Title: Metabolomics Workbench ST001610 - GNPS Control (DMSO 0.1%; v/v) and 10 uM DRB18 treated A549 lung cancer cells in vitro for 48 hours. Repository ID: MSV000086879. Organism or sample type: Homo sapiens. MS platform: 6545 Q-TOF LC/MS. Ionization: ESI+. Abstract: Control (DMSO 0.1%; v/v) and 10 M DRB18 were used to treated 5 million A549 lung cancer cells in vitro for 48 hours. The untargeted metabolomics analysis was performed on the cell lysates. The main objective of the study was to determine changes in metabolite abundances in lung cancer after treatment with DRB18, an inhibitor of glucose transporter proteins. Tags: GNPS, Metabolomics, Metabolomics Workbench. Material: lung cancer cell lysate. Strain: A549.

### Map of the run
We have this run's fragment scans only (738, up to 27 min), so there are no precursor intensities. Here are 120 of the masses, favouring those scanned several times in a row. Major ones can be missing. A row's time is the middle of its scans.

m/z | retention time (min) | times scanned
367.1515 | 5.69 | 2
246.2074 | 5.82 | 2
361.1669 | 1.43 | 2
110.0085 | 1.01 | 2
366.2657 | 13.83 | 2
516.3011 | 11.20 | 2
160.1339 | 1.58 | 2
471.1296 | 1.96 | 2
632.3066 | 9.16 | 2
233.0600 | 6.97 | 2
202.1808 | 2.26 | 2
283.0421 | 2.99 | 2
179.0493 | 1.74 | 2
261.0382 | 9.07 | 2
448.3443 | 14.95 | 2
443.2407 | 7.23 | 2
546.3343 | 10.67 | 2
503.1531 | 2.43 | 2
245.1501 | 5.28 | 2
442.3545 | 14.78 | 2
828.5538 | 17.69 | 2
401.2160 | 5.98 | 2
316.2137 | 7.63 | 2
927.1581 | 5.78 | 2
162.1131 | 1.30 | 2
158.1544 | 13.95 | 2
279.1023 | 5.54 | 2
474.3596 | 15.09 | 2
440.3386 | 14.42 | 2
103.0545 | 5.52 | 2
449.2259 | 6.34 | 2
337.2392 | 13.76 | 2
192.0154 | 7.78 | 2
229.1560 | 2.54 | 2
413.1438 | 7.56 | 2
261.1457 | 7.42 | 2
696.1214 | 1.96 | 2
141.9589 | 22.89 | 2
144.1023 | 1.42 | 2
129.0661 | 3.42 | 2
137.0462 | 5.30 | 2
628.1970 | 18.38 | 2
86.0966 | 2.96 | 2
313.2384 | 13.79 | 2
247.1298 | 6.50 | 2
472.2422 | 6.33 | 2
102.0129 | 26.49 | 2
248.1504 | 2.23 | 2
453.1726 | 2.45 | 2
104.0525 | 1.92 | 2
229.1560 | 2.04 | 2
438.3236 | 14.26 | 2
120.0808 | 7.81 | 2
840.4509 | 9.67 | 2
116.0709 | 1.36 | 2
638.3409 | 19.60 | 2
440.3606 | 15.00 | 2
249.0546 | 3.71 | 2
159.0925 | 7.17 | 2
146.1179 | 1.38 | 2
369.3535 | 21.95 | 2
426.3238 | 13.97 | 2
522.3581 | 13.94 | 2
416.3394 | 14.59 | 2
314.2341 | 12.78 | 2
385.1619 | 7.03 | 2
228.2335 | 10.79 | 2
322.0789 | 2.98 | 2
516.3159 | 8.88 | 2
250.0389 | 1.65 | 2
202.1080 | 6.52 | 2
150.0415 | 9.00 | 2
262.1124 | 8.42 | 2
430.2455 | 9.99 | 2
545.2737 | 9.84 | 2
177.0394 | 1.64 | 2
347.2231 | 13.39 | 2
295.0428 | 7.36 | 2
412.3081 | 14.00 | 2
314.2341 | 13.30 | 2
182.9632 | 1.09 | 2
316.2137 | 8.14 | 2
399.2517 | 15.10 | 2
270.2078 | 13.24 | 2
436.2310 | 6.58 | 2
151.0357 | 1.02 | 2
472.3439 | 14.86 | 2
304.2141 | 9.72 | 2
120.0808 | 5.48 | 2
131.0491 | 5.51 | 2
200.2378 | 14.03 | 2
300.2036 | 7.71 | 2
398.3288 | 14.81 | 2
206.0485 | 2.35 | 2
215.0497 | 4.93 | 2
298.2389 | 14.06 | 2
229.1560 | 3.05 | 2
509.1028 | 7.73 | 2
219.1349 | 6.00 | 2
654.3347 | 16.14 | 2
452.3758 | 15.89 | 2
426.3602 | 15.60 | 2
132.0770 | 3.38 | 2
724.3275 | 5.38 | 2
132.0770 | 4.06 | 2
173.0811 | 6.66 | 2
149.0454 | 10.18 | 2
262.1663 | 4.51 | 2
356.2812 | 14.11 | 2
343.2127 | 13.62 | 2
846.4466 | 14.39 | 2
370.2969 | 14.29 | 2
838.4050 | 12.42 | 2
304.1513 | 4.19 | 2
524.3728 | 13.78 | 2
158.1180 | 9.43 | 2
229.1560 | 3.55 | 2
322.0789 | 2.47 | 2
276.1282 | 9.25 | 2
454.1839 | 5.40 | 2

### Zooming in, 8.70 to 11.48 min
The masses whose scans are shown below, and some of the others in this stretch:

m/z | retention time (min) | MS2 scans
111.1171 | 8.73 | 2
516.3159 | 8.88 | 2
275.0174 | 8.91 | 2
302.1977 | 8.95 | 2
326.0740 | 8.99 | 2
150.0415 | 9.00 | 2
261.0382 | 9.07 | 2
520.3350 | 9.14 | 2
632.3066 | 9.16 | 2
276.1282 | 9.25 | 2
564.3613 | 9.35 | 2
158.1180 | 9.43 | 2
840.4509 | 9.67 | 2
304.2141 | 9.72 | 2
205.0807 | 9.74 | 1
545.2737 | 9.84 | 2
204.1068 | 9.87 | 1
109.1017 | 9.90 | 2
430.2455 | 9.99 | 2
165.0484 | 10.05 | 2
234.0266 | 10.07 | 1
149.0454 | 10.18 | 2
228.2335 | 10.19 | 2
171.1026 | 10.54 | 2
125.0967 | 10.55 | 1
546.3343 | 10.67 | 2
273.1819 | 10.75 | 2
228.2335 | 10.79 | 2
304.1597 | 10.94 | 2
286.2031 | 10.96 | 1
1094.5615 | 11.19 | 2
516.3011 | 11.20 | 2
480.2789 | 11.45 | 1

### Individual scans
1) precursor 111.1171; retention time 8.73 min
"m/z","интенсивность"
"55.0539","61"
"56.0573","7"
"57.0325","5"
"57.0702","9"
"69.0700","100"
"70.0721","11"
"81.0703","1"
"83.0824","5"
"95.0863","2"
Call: Composition C8H15+; not identified further.
Assigned peaks: m/z 55.0539 C4H7+ (C4H8 lost) | m/z 57.0702 C4H9+ (C4H6 lost) | m/z 69.0700 C5H9+ (C3H6 lost)

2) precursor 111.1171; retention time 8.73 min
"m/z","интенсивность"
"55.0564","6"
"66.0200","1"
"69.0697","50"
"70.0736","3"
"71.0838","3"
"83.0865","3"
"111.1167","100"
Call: Best ion formula, uncertain: C8H15+. This scan alone may not settle the call.
Candidates, with the chance of each: 1-Octen-3-ol, C=CC(O)CCCCC as [M+H-H2O]+: 11% | 5-methyl-4-methylidenehex-1-ene, C=CCC(=C)C(C)C as [M+H]+: 4% | 2,2,5-trimethylspiro[2.2]pentane, CC1CC12CC2(C)C as [M+H]+: 3% | not listed: 82%
Assigned peaks: m/z 69.0697 C5H9+ (C3H6 lost) | m/z 83.0865 C6H11+ (C2H4 lost) | m/z 111.1167 precursor

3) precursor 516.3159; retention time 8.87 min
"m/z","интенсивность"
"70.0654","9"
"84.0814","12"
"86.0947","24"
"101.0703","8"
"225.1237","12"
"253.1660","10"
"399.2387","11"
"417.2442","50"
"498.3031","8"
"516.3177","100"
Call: Losses from the precursor: H2O to 498.3031. Small ions: 101.0703 C4H9N2O+, 84.0814 C5H10N+, 70.0654 C4H8N+. Often a marker: 84.0814 (lysine or pipecolate immonium), 70.0654 (proline immonium); isomers are possible.

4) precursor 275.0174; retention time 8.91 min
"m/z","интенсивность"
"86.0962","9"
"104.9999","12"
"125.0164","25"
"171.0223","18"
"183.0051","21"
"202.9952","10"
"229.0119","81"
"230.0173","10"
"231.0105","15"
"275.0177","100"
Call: No confident match or formula.

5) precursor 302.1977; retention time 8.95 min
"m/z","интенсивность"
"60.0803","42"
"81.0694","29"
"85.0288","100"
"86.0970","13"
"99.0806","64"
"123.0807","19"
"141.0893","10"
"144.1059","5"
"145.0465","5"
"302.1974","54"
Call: Level 3: CAR 8:1;O | C15H27NO5 | [M+H]+. The places of the oxygens and of any double bond are not determined.
Assigned peaks: m/z 60.0803 C3H10N+ | m/z 81.0694 C6H9+ | m/z 85.0288 C4H5O2+ | m/z 86.0970 C5H12N+ | m/z 99.0806 C6H11O+ | m/z 123.0807 C8H11O+ (C7H17NO4 lost) | m/z 302.1974 precursor

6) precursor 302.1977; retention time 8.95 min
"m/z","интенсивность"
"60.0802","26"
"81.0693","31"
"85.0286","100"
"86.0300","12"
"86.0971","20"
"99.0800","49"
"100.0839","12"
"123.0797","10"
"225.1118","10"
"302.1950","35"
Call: acylcarnitine; CAR 8:1;O; C15H27NO5; [M+H]+.
Assigned peaks: m/z 60.0802 C3H10N+ | m/z 81.0693 C6H9+ | m/z 85.0286 C4H5O2+ | m/z 86.0971 C5H12N+ | m/z 99.0800 C6H11O+ | m/z 123.0797 C8H11O+ (C7H17NO4 lost) | m/z 225.1118 C12H17O4+ | m/z 302.1950 precursor

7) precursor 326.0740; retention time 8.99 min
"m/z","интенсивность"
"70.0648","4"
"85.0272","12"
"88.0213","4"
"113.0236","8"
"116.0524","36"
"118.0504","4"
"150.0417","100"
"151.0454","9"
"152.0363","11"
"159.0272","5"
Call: Candidate ion formulas, none certain: C13H17N3O3PS+ 0.11. Small ions: 113.0236 C5H5O3+.

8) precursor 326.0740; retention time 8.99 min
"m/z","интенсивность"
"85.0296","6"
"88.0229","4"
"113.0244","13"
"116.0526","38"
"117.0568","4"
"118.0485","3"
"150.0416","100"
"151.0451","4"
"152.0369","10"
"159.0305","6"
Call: Candidate ion formulas, none certain: C13H17N3O3PS+ 0.13.

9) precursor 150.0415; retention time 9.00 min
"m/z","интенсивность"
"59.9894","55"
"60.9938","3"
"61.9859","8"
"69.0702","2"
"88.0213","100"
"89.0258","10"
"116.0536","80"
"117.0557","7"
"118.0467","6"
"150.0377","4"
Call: [M+H]+ of C5H11NS2, probably Diethyldithiocarbamic acid, CCN(CC)C(=S)S.
Candidates for C5H11NS2 [M+H]+, with the chance of each: Diethyldithiocarbamic acid, CCN(CC)C(=S)S: 77% | not listed: 23%
Assigned peaks: m/z 59.9894 CH2NS+ (C4H10S lost) | m/z 88.0213 C3H6NS+ (C2H6S lost) | m/z 116.0536 C5H10NS+ (H2S lost)

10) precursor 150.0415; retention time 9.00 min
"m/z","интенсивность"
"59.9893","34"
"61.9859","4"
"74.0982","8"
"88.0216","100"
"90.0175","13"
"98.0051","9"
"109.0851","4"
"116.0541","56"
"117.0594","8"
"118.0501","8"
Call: Losses from the precursor: H2S to 116.0541. Small ions: 118.0501 C4H8NO3+.

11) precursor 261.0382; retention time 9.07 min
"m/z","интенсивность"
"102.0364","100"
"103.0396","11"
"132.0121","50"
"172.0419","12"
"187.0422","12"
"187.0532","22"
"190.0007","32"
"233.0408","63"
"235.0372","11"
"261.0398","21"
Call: Best ion formula, uncertain: C9H13N2O3S2+. This scan alone may not settle the call.
Assigned peaks: m/z 102.0364 C4H8NS+ (C5H5NO3S lost) | m/z 132.0121 C4H6NO2S+ (C5H7NOS lost) | m/z 172.0419 C7H10NO2S+ (C2H3NOS lost) | m/z 187.0422 C8H11O3S+ (CH2N2S lost) | m/z 187.0532 C7H11N2O2S+ (C2H2OS lost) | m/z 233.0408 C8H13N2O2S2+ (CO lost)

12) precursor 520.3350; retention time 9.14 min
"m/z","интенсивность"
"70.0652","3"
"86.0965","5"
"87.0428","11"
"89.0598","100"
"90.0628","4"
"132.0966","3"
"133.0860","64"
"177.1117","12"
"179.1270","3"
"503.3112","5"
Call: Formula C22H46O12, ion [M+NH4]+. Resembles undecaethylene glycol (OCCOCCOCCOCCOCCOCCOCCOCCOCCOCCOCCO) but not peak for peak; possibly an isomer.
Assigned peaks: m/z 89.0598 C4H9O2+ | m/z 133.0860 C6H13O3+ | m/z 177.1117 C8H17O4+

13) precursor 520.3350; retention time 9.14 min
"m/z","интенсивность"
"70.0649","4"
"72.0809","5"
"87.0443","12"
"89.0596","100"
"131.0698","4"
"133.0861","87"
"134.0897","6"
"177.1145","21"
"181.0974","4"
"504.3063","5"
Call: Composition C22H50NO12+; not identified further. Likely class: Organooxygen compounds.
Assigned peaks: m/z 87.0443 C4H7O2+ | m/z 89.0596 C4H9O2+ | m/z 131.0698 C6H11O3+ | m/z 133.0861 C6H13O3+ | m/z 177.1145 C11H15NO+•

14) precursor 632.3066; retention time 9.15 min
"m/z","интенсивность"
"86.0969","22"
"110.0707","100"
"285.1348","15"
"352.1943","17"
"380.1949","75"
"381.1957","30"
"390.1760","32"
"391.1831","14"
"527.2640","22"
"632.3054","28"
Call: Ion C29H42N7O9+, likely [M+H]+ of C29H41N7O9; structure open.
Assigned peaks: m/z 86.0969 C5H12N+ | m/z 110.0707 C5H8N3+ | m/z 285.1348 C15H17N4O2+ | m/z 352.1943 C11H26N7O6+ | m/z 391.1831 C15H27N4O8+ | m/z 632.3054 precursor

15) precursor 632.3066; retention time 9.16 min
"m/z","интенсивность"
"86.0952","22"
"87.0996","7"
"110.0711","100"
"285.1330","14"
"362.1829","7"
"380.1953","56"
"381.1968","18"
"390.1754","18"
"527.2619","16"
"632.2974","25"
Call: Ion C29H42N7O9+, likely [M+H]+ of C29H41N7O9; structure open.
Assigned peaks: m/z 110.0711 C5H8N3+ | m/z 362.1829 C17H24N5O4+ | m/z 527.2619 C26H35N6O6+ (C3H7NO3 lost) | m/z 632.2974 precursor

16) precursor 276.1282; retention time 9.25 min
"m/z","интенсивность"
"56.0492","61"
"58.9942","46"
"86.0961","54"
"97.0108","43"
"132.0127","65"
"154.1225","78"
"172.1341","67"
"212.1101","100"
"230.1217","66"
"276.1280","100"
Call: Ion C12H22NO4S+, likely [M+H]+ of C12H21NO4S; structure open.
Candidates for C12H21NO4S [M+H]+, with the chance of each: 2-(7-carboxyheptyl)-1,3-thiazolidine-4-carboxylic acid, O=C(O)CCCCCCCC1NC(C(=O)O)CS1: 53% | not listed: 47%
Assigned peaks: m/z 56.0492 C3H6N+ | m/z 58.9942 C2H3S+ | m/z 86.0961 C5H12N+ (C7H10O4S lost) | m/z 97.0108 C5H5S+ (C7H17NO4 lost) | m/z 154.1225 C9H16NO+ (C3H6O3S lost) | m/z 172.1341 C9H18NO2+ (C3H4O2S lost) | m/z 212.1101 C11H18NOS+ (CH2O2 + H2O lost) | m/z 230.1217 C11H20NO2S+ (CH2O2 lost) | m/z 276.1280 precursor

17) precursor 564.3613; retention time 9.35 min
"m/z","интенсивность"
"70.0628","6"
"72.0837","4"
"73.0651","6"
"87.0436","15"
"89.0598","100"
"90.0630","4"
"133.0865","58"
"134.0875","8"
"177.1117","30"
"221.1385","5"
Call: Composition C24H54NO13+; not identified further.
Assigned peaks: m/z 73.0651 C4H9O+ | m/z 87.0436 C4H7O2+ | m/z 89.0598 C4H9O2+ | m/z 133.0865 C6H13O3+ | m/z 177.1117 C8H17O4+ | m/z 221.1385 C10H21O5+

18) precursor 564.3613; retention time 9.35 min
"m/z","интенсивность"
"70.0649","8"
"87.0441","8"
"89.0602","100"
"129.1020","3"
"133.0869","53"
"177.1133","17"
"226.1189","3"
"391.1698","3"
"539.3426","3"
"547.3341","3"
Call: C24H50O13, seen as [M+NH4]+; assigned to dodecaethylene glycol, OCCOCCOCCOCCOCCOCCOCCOCCOCCOCCOCCOCCO.
Candidates for C24H50O13 [M+NH4]+, with the chance of each: dodecaethylene glycol, OCCOCCOCCOCCOCCOCCOCCOCCOCCOCCOCCOCCO: 95% | not listed: 5%
Assigned peaks: m/z 87.0441 C4H7O2+ | m/z 89.0602 C4H9O2+ from *CCOCCO

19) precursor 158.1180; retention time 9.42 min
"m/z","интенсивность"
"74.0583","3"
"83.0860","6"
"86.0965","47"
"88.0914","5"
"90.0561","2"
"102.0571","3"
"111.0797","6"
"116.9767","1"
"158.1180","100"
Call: Composition C8H16NO2+; not identified further.
Assigned peaks: m/z 83.0860 C6H11+ (C2H5NO2 lost) | m/z 86.0965 C5H12N+ (C3H4O2 lost) | m/z 111.0797 C7H11O+ (CH5NO lost) | m/z 158.1180 precursor

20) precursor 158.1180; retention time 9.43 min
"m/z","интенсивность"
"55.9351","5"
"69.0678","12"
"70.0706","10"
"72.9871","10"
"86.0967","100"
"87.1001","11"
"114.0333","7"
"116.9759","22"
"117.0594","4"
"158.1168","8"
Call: Ion C8H16NO2+, likely [M+H]+ of C8H15NO2; structure open. This scan alone may not settle the call.
Assigned peaks: m/z 86.0967 C5H12N+ (C3H4O2 lost) | m/z 158.1168 precursor

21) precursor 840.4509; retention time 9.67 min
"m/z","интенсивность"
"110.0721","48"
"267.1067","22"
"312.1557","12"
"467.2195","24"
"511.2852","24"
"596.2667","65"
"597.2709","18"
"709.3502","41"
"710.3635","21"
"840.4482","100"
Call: Best ion formula, uncertain: C37H62N9O13+.
Assigned peaks: m/z 110.0721 C5H8N3+ | m/z 267.1067 C10H19O8+ | m/z 840.4482 precursor

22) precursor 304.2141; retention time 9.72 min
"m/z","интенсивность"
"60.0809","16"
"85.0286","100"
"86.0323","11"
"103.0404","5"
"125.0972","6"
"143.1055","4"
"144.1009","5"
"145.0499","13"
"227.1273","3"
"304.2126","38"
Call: Lipid: CAR 8:0;O (C15H29NO5, [M+H]+). Only the carbons, unsaturation and extra oxygens of the chain are known.
Assigned peaks: m/z 60.0809 C3H10N+ | m/z 85.0286 C4H5O2+ | m/z 144.1009 C7H14NO2+ (C8H16O3 lost) | m/z 145.0499 C6H9O4+ (C9H21NO lost) | m/z 304.2126 precursor

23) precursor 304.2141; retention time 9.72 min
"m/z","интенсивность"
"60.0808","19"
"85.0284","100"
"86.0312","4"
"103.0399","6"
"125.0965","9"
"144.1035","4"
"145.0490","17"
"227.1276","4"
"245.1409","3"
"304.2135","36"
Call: [M+H]+ of CAR 8:0;O, C15H29NO5 (rule-based lipid annotation). Only the carbons, unsaturation and extra oxygens of the chain are known.
Assigned peaks: m/z 60.0808 C3H10N+ | m/z 85.0284 C4H5O2+ | m/z 103.0399 C4H7O3+ | m/z 125.0965 C8H13O+ (C7H17NO4 lost) | m/z 145.0490 C6H9O4+ (C9H21NO lost) | m/z 227.1276 C12H19O4+ | m/z 304.2135 precursor

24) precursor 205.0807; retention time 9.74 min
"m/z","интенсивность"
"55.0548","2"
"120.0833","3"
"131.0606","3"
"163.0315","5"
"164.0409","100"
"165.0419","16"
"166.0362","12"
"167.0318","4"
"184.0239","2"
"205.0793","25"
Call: Ion C11H13N2S+, likely [M+H]+ of C11H12N2S; structure open.
Candidates for C11H12N2S [M+H]+, with the chance of each: 1-methyl-2-prop-2-enylsulfanylbenzimidazole, C=CCSc1nc2ccccc2n1C: 21% | not listed: 79%
Assigned peaks: m/z 163.0315 C8H7N2S+ (C3H6 lost) | m/z 164.0409 C8H8N2S+• | m/z 205.0793 precursor

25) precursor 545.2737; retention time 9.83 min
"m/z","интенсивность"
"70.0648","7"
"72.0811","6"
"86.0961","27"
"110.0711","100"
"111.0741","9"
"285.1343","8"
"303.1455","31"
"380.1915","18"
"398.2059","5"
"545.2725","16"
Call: Ion C26H37N6O7+, likely [M+H]+ of C26H36N6O7; structure open.
Assigned peaks: m/z 70.0648 C4H8N+ | m/z 72.0811 C4H10N+ | m/z 86.0961 C5H12N+ | m/z 110.0711 C5H8N3+ | m/z 303.1455 C15H19N4O3+ | m/z 380.1915 C17H26N5O5+ (C9H11NO2 lost) | m/z 545.2725 precursor

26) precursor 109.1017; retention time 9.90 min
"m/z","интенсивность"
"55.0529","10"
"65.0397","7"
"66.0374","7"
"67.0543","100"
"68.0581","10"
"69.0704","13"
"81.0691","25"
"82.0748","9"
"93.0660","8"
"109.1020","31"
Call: Composition C8H13+; not identified further. This ion alone may not settle the call.
Assigned peaks: m/z 67.0543 C5H7+ (C3H6 lost) | m/z 69.0704 C5H9+ (C3H4 lost) | m/z 81.0691 C6H9+ (C2H4 lost) | m/z 109.1020 precursor

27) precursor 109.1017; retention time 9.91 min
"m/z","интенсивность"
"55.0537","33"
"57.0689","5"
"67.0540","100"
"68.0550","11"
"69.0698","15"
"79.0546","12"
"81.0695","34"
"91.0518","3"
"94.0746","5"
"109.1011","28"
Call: Composition C8H13+; not identified further.
Assigned peaks: m/z 55.0537 C4H7+ (C4H6 lost) | m/z 57.0689 C4H9+ (C4H4 lost) | m/z 67.0540 C5H7+ (C3H6 lost) | m/z 69.0698 C5H9+ (C3H4 lost) | m/z 79.0546 C6H7+ (C2H6 lost) | m/z 81.0695 C6H9+ (C2H4 lost) | m/z 109.1011 precursor

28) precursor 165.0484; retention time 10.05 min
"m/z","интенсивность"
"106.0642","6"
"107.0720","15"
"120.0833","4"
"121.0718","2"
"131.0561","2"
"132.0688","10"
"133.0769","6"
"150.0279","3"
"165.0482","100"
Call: Best ion formula, uncertain: C8H9N2S+. This spectrum alone may not be enough to confirm it.
Candidates for C8H8N2S [M+H]+, with the chance of each: 5-methyl-1,3-dihydrobenzimidazole-2-thione, Cc1ccc2[nH]c(=S)[nH]c2c1: 9% | 4-methyl-1,3-dihydrobenzimidazole-2-thione, Cc1cccc2[nH]c(=S)[nH]c12: 5% | 1-Methyl-1,3-dihydro-2H-benzimidazole-2-thione, Cn1c(=S)[nH]c2ccccc21: 4% | not listed: 82%
Assigned peaks: m/z 106.0642 C7H8N+ (CHNS lost) | m/z 107.0720 C7H9N+• | m/z 132.0688 C8H8N2+• | m/z 133.0769 C8H9N2+ (S lost) | m/z 165.0482 precursor

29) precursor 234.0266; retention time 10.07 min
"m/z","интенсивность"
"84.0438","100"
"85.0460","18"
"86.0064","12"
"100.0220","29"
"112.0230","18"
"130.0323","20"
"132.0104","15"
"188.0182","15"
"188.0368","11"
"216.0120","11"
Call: Best ion formula, uncertain: C8H12NO3S2+.
Assigned peaks: m/z 84.0438 C4H6NO+ (C4H6O2S2 lost) | m/z 86.0064 C3H4NS+ (C5H8O3S lost) | m/z 100.0220 C4H6NS+ (C4H6O3S lost) | m/z 130.0323 C5H8NOS+ (C3H4O2S lost) | m/z 132.0104 C4H6NO2S+ (C4H6OS lost) | m/z 188.0368 C7H10NO3S+ (CH2S lost)

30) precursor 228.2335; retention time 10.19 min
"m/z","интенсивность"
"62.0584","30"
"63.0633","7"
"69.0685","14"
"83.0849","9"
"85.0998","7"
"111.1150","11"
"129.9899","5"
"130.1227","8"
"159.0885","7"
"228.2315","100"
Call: Composition C14H30NO+; not identified further. This scan alone may not settle the call.

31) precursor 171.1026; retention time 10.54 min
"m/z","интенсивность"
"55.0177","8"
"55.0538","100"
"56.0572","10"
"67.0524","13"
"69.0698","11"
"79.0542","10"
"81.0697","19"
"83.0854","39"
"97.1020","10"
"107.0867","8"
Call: Ion C9H15O3+, likely [M+H]+ of C9H14O3; structure open.
Assigned peaks: m/z 55.0177 C3H3O+ (C6H12O2 lost) | m/z 55.0538 C4H7+ (C5H8O3 lost) | m/z 69.0698 C5H9+ (C4H6O3 lost) | m/z 79.0542 C6H7+ (C3H8O3 lost) | m/z 81.0697 C6H9+ (C3H6O3 lost) | m/z 83.0854 C6H11+ (C3H4O3 lost) | m/z 97.1020 C7H13+ (C2H2O3 lost)

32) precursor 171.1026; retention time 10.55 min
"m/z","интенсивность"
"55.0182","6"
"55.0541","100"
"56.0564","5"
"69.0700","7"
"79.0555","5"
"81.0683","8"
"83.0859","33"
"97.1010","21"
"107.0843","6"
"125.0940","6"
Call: Ion C9H15O3+, likely [M+H]+ of C9H14O3; structure open.
Assigned peaks: m/z 55.0182 C3H3O+ (C6H12O2 lost) | m/z 55.0541 C4H7+ (C5H8O3 lost) | m/z 69.0700 C5H9+ (C4H6O3 lost) | m/z 83.0859 C6H11+ (C3H4O3 lost) | m/z 97.1010 C7H13+ (C2H2O3 lost)

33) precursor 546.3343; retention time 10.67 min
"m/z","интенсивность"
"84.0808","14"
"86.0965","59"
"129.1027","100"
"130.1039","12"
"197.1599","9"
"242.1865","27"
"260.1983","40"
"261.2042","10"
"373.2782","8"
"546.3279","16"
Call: Small ions: 129.1027 C6H13N2O+, 86.0965 C5H12N+, 84.0808 C5H10N+. Often a marker: 86.0965 (leucine or isoleucine immonium); isomers are possible.

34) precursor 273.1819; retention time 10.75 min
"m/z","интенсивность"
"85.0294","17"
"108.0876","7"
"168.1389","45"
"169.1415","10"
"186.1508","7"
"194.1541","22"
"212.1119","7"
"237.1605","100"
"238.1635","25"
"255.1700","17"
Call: Best ion formula, uncertain: C13H25N2O4+. This scan alone may not settle the call.
Assigned peaks: m/z 168.1389 C10H18NO+ (C3H7NO3 lost) | m/z 194.1541 C12H20NO+ (CH5NO3 lost) | m/z 237.1605 C13H21N2O2+ (2 H2O lost) | m/z 255.1700 C13H23N2O3+ (H2O lost)

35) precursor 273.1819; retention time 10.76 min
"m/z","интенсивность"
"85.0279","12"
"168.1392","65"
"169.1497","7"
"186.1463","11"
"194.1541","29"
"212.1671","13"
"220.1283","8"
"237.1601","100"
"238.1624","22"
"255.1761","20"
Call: Best ion formula, uncertain: C13H25N2O4+. This scan alone may not settle the call.
Assigned peaks: m/z 85.0279 C4H5O2+ (C9H20N2O2 lost) | m/z 168.1392 C10H18NO+ (C3H7NO3 lost) | m/z 194.1541 C12H20NO+ (CH5NO3 lost) | m/z 237.1601 C13H21N2O2+ (2 H2O lost)

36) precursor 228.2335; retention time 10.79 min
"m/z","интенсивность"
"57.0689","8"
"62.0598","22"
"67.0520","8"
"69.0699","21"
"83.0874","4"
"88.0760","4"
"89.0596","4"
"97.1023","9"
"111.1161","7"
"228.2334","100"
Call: Best ion formula, uncertain: C14H30NO+. This spectrum alone may not be enough to confirm it.
Assigned peaks: m/z 57.0689 C4H9+ (C10H21NO lost) | m/z 62.0598 C2H8NO+ (C12H22 lost) | m/z 69.0699 C5H9+ (C9H21NO lost) | m/z 88.0760 C4H10NO+ (C10H20 lost) | m/z 111.1161 C8H15+ (C6H15NO lost) | m/z 228.2334 precursor

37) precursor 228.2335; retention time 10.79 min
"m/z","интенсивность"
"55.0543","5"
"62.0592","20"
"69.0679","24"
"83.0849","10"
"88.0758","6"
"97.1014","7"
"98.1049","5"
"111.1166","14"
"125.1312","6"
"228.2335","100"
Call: Best ion formula, uncertain: C14H30NO+. This spectrum alone may not be enough to confirm it.
Assigned peaks: m/z 55.0543 C4H7+ (C10H23NO lost) | m/z 62.0592 C2H8NO+ (C12H22 lost) | m/z 83.0849 C6H11+ (C8H19NO lost) | m/z 88.0758 C4H10NO+ (C10H20 lost) | m/z 97.1014 C7H13+ (C7H17NO lost) | m/z 111.1166 C8H15+ (C6H15NO lost) | m/z 228.2335 precursor

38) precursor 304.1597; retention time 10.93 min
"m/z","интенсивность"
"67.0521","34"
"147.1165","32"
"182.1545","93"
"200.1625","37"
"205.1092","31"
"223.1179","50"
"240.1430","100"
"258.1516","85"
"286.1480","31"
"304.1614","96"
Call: Losses from the precursor: H2O to 286.1480, CH2O2 to 258.1516, CH2O2 + H2O to 240.1430.

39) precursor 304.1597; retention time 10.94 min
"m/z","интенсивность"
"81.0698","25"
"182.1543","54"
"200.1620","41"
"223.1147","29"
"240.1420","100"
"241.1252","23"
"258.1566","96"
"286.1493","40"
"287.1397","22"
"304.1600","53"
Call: Losses from the precursor: CH2O2 + H2O to 240.1420. Small ions: 81.0698 C6H9+.

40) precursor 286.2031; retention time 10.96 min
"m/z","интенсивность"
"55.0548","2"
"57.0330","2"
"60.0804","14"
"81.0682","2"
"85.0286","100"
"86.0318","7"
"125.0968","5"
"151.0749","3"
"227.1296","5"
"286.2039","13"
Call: Composition C15H28NO4+; not identified further. Likely class: Fatty Acyls.
Assigned peaks: m/z 60.0804 C3H10N+ | m/z 85.0286 C4H5O2+ | m/z 125.0968 C8H13O+ (C7H15NO3 lost) | m/z 286.2039 precursor

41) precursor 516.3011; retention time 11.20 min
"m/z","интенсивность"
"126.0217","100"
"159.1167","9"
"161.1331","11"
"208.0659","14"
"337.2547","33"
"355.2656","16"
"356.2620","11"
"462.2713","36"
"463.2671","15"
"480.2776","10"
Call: Ion C26H46NO7S+, likely [M+H]+ of C26H45NO7S; structure open.
Assigned peaks: m/z 126.0217 C2H8NO3S+ | m/z 159.1167 C12H15+ | m/z 161.1331 C12H17+ | m/z 337.2547 C21H37OS+ (C5H9NO6 lost) | m/z 355.2656 C21H39O2S+ (C5H7NO5 lost) | m/z 356.2620 C20H38NO2S+ (C6H8O5 lost) | m/z 480.2776 C26H42NO5S+ (2 H2O lost)

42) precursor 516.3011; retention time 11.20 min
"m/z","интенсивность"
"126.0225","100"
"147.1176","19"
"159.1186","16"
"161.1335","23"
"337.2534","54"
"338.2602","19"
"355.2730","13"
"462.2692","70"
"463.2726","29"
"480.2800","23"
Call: Ion C26H46NO7S+, likely [M+H]+ of C26H45NO7S; structure open. Likely class: Steroids and steroid derivatives.
Candidates for C26H45NO7S [M+H]+, with the chance of each: taurohyocholic acid, CC(CCC(=O)NCCS(=O)(=O)O)C1CCC2C3C(O)C(O)C4CC(O)CCC4(C)C3CCC12C: 24% | CC(CCC(=O)NCCS(=O)(=O)O)C1CCC2C3(O)CCC4CC(O)CCC4(C)C3CC(O)C12C: 4% | not listed: 72%
Assigned peaks: m/z 126.0225 C2H8NO3S+ | m/z 147.1176 C11H15+ | m/z 337.2534 C24H33O+ | m/z 338.2602 C24H34O+• | m/z 462.2692 C26H40NO4S+ (3 H2O lost) | m/z 480.2800 C26H42NO5S+ (2 H2O lost)

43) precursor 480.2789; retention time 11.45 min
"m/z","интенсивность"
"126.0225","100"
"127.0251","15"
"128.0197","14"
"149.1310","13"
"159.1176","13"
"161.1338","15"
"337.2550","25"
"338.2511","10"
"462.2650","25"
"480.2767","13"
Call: Composition C26H42NO5S+; not identified further.
Assigned peaks: m/z 126.0225 C2H8NO3S+ | m/z 159.1176 C12H15+ | m/z 337.2550 C21H37OS+ (C5H5NO4 lost) | m/z 338.2511 C20H36NOS+ (C6H6O4 lost) | m/z 462.2650 C26H40NO4S+ (H2O lost) | m/z 480.2767 precursor

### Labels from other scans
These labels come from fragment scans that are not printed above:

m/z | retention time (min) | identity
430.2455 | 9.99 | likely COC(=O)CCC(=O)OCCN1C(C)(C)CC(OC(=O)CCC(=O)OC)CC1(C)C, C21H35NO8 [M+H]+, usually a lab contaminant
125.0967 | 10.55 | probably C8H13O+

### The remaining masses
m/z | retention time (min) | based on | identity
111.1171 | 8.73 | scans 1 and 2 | C8H15+
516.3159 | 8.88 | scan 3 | unlabelled
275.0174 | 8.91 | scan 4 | unlabelled
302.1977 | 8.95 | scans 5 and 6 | CAR 8:1;O, C15H27NO5 [M+H]+
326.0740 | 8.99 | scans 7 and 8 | unlabelled
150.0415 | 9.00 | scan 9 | likely Diethyldithiocarbamic acid, C5H11NS2 [M+H]+, usually a lab contaminant
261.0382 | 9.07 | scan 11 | tentatively C9H13N2O3S2+
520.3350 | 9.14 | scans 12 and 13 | tentatively undecaethylene glycol or an isomer, C22H46O12 [M+NH4]+, usually a lab contaminant
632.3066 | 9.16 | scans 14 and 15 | probably C29H41N7O9 [M+H]+
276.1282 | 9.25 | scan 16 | probably C12H21NO4S [M+H]+
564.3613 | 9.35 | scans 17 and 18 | dodecaethylene glycol, C24H50O13 [M+NH4]+, usually a lab contaminant
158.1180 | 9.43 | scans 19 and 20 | probably C8H15NO2 [M+H]+
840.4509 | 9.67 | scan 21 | tentatively C37H62N9O13+
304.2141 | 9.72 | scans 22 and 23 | CAR 8:0;O, C15H29NO5 [M+H]+
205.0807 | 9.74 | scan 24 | probably C11H12N2S [M+H]+
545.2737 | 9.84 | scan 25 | probably C26H36N6O7 [M+H]+
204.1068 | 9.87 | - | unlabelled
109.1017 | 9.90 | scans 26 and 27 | probably C8H13+
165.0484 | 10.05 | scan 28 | tentatively C8H9N2S+
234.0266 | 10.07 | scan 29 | tentatively C8H12NO3S2+
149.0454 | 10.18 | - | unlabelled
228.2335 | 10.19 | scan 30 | probably C14H30NO+
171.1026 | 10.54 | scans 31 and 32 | probably C9H14O3 [M+H]+
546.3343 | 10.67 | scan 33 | unlabelled
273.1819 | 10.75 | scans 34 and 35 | tentatively C13H25N2O4+
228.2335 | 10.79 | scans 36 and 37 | tentatively C14H30NO+
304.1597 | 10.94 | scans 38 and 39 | unlabelled
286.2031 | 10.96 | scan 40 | C15H28NO4+
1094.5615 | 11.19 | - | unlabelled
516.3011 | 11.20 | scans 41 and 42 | probably C26H45NO7S [M+H]+
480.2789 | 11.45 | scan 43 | C26H42NO5S+